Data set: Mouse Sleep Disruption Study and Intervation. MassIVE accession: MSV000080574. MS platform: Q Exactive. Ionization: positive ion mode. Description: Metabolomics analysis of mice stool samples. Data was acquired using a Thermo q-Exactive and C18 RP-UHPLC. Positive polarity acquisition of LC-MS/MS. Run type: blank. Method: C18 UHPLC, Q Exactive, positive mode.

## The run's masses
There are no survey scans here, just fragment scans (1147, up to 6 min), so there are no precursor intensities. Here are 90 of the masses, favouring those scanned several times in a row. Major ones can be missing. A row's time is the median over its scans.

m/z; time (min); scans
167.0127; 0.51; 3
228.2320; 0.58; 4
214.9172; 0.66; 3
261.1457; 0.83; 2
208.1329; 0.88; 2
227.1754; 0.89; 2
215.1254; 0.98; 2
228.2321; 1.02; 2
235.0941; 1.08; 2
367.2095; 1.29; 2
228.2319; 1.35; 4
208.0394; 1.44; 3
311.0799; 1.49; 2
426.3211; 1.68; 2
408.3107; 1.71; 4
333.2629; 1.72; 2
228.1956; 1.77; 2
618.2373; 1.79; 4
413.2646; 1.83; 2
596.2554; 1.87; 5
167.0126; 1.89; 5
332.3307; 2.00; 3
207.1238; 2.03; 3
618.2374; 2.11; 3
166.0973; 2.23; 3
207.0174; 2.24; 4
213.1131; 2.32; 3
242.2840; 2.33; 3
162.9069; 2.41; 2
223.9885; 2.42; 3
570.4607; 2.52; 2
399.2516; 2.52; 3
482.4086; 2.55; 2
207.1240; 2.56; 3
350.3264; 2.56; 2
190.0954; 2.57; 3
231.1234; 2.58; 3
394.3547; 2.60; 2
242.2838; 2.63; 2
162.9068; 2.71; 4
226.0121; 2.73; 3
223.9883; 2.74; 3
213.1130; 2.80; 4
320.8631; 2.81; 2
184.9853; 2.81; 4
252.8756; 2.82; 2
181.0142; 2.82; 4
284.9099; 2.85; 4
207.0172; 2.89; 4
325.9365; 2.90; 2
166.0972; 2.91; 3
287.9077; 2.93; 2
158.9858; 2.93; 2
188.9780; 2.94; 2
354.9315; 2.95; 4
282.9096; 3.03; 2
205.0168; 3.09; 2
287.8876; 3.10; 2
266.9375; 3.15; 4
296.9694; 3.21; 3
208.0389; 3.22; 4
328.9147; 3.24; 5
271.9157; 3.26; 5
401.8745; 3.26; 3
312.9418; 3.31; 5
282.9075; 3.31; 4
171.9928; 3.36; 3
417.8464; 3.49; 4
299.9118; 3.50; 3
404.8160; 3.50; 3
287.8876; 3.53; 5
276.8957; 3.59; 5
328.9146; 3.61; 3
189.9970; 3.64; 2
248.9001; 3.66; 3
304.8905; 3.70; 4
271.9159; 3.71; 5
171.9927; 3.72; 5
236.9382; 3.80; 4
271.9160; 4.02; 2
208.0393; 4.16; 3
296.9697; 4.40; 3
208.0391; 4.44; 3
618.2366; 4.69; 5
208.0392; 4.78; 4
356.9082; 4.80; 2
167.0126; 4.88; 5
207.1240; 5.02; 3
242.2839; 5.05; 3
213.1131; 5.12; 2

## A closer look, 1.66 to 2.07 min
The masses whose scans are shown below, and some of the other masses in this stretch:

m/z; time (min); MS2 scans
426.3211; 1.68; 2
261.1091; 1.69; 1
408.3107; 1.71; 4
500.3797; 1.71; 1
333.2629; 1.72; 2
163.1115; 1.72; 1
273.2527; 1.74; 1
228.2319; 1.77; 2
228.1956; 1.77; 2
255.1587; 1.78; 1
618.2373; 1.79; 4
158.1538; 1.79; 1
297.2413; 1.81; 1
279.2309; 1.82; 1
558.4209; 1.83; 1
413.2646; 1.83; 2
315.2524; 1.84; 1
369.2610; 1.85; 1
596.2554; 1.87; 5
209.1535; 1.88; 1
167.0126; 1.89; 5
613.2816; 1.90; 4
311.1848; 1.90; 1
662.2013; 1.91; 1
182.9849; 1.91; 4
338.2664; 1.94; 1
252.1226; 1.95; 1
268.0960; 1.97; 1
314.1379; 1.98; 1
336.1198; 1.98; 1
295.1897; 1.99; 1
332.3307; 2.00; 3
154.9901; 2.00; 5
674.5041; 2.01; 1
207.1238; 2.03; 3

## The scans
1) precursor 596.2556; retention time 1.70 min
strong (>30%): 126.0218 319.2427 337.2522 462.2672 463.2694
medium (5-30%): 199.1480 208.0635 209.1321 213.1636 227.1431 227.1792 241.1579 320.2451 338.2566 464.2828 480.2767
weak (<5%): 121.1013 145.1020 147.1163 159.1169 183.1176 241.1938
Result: The ion is C26H46NO10S2+. Class: Steroids and steroid derivatives.
Peaks:
337.2522 C24H33O+
319.2427 C24H31+
241.1579 C17H21O+
227.1792 C17H23+
227.1431 C16H19O+
213.1636 C16H21+
209.1321 C16H17+
208.0635 C7H14NO4S+
199.1480 C15H19+
183.1176 C14H15+
159.1169 C12H15+
147.1163 C11H15+
145.1020 C11H13+
126.0218 C2H8NO3S+
121.1013 C9H13+

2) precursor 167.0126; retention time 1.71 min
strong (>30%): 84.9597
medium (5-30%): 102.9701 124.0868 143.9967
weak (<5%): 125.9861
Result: Reads as inorganic or metal-containing ion.

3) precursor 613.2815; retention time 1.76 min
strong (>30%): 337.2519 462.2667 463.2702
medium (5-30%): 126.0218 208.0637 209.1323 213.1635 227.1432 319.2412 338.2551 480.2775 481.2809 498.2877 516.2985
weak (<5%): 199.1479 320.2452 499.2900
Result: The ion is C26H49N2O10S2+.

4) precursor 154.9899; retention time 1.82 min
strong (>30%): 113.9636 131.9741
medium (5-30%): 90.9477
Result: Reads as inorganic or metal-containing ion.

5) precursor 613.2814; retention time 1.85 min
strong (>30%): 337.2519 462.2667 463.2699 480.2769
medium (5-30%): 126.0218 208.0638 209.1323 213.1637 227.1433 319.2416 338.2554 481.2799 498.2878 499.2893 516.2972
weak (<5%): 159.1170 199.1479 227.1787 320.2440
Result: The ion is C26H49N2O10S2+.

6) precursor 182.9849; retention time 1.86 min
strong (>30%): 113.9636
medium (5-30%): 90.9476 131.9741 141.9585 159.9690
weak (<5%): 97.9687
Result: Reads as inorganic or metal-containing ion.

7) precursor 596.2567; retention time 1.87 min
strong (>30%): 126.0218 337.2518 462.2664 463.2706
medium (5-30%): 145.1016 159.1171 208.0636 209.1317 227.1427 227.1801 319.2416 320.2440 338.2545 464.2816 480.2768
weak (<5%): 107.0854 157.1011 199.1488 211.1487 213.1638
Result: The ion is C26H46NO10S2+. Class: Steroids and steroid derivatives.
Peaks:
337.2518 C24H33O+
319.2416 C24H31+
227.1801 C17H23+
227.1427 C16H19O+
213.1638 C16H21+
211.1487 C16H19+
209.1317 C16H17+
208.0636 C7H14NO4S+
199.1488 C15H19+
159.1171 C12H15+
157.1011 C12H13+
145.1016 C11H13+
126.0218 C2H8NO3S+
107.0854 C8H11+

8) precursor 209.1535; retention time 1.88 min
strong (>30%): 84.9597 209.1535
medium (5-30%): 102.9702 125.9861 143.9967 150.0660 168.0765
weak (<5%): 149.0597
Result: The ion is C13H21O2+. A better scan would help confirm this. Much of the strong signal is not assigned to this ion.

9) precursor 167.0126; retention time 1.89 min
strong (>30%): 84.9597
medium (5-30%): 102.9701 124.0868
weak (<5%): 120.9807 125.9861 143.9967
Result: Likely calcium adduct ion: CaC5H7N2O2+.

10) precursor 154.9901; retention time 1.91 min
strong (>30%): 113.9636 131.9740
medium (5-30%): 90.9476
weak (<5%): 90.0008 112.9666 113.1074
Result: Likely iron adduct ion: FeC4H7N2O+.

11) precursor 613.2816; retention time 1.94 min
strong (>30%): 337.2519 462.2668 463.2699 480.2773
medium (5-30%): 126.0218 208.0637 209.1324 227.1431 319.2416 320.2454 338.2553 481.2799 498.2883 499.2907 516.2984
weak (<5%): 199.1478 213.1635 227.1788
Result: The ion is C26H49N2O10S2+.

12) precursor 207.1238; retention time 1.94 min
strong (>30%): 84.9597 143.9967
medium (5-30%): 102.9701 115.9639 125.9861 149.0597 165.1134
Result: Best ion formula, uncertain: C10H15N4O+. Another ion of the same compound would help confirm this. Much of the strong signal is not assigned to this ion.

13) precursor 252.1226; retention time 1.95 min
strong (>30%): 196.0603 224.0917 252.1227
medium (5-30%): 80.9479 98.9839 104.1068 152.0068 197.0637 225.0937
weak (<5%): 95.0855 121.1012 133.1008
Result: C13H18NO4+; most likely C13H17NO4 as [M+H]+. No structure assigned.
Peaks:
252.1227 C13H18NO4+ precursor
224.0917 C11H14NO4+
196.0603 C9H10NO4+
133.1008 C10H13+
121.1012 C9H13+
104.1068 C5H14NO+
95.0855 C7H11+
Ranked candidates for C13H17NO4 [M+H]+:
0.60 CCOC(=O)c1cc(C(=O)OCC)c(C)nc1C
0.40 not listed

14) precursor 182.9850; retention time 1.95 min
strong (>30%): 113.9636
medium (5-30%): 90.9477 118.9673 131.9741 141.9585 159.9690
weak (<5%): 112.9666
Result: Reads as inorganic or metal-containing ion.

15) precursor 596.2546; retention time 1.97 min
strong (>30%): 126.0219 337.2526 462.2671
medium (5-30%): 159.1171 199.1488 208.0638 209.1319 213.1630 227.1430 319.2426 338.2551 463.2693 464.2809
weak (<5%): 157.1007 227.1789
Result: The ion is C26H46NO10S2+. Class: Steroids and steroid derivatives.
Peaks:
337.2526 C24H33O+
319.2426 C24H31+
227.1789 C17H23+
227.1430 C16H19O+
213.1630 C16H21+
209.1319 C16H17+
208.0638 C7H14NO4S+
199.1488 C15H19+
159.1171 C12H15+
157.1007 C12H13+
126.0219 C2H8NO3S+

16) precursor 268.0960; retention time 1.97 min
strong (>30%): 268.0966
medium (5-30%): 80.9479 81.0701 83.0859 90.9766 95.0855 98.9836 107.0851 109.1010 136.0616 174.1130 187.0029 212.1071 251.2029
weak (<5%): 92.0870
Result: No confident match or formula.

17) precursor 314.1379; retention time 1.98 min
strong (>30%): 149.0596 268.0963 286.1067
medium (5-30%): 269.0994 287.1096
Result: C18H19NO4, seen as [M+H]+; assigned to Coumarin 314, CCOC(=O)c1cc2cc3c4c(c2oc1=O)CCCN4CCC3. Class: Coumarins and derivatives.
Peaks:
286.1067 C16H16NO4+
268.0963 C16H14NO3+
149.0596 C9H9O2+
Ranked candidates for C18H19NO4 [M+H]+:
0.95 Coumarin 314, CCOC(=O)c1cc2cc3c4c(c2oc1=O)CCCN4CCC3
0.05 not listed

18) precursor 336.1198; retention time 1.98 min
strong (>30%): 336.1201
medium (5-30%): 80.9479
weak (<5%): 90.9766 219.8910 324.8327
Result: Elutes with scan 17, and together they fit one molecule, C18H19NO4, as [M+H]+ there and [M+Na]+ here. The ion is then C18H19NNaO4+.

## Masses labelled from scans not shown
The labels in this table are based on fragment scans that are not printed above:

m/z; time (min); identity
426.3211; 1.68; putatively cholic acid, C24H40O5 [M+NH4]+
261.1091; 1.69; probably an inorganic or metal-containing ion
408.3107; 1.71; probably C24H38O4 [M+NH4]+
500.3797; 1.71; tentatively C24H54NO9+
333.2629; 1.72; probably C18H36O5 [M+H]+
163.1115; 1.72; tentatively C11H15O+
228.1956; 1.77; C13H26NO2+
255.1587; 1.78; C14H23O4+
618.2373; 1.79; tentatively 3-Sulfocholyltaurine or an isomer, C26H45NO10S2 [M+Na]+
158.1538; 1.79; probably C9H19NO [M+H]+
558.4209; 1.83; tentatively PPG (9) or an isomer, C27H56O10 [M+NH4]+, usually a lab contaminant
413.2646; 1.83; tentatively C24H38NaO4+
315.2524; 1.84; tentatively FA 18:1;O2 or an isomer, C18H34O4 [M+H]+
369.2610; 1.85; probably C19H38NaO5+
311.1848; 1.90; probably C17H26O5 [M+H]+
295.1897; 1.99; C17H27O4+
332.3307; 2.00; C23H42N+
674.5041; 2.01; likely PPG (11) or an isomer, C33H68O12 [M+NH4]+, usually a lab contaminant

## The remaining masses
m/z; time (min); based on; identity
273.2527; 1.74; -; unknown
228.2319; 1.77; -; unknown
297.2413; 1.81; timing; probably [M+H-H2O]+ of the molecule that gives 315.2524 (tentatively FA 18:1;O2 or an isomer)
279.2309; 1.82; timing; probably [M+H-2H2O]+ of the molecule that gives 315.2524 (tentatively FA 18:1;O2 or an isomer)
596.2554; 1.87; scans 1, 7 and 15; C26H46NO10S2+
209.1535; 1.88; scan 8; probably C13H21O2+ (the spectrum may be mixed)
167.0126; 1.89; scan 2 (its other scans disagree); probably an inorganic or metal-containing ion
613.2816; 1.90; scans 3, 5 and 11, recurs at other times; probably C26H49N2O10S2+ (perhaps background, or a peak's tail)
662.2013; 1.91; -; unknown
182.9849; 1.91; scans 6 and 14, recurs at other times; probably an inorganic or metal-containing ion (perhaps background, or a peak's tail)
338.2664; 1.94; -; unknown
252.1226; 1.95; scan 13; probably C13H17NO4 [M+H]+
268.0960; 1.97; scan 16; unknown
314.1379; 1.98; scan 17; Coumarin 314, C18H19NO4 [M+H]+, usually a lab contaminant
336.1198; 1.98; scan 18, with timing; probably [M+Na]+ of the molecule that gives 314.1379 (Coumarin 314), usually a lab contaminant
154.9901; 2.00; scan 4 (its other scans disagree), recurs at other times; probably an inorganic or metal-containing ion (perhaps background, or a peak's tail)
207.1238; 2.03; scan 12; tentatively C10H15N4O+ (the spectrum may be mixed)

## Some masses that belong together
- At 1.84 min, 3 masses probably come from one molecule, tentatively FA 18:1;O2 or an isomer (C18H34O4): 315.2524 [M+H]+, 297.2413 [M+H-H2O]+ and 279.2309 [M+H-2H2O]+.
- At 1.98 min, 2 masses probably come from one molecule, Coumarin 314 (C18H19NO4), usually a lab contaminant: 314.1379 [M+H]+ and 336.1198 [M+Na]+.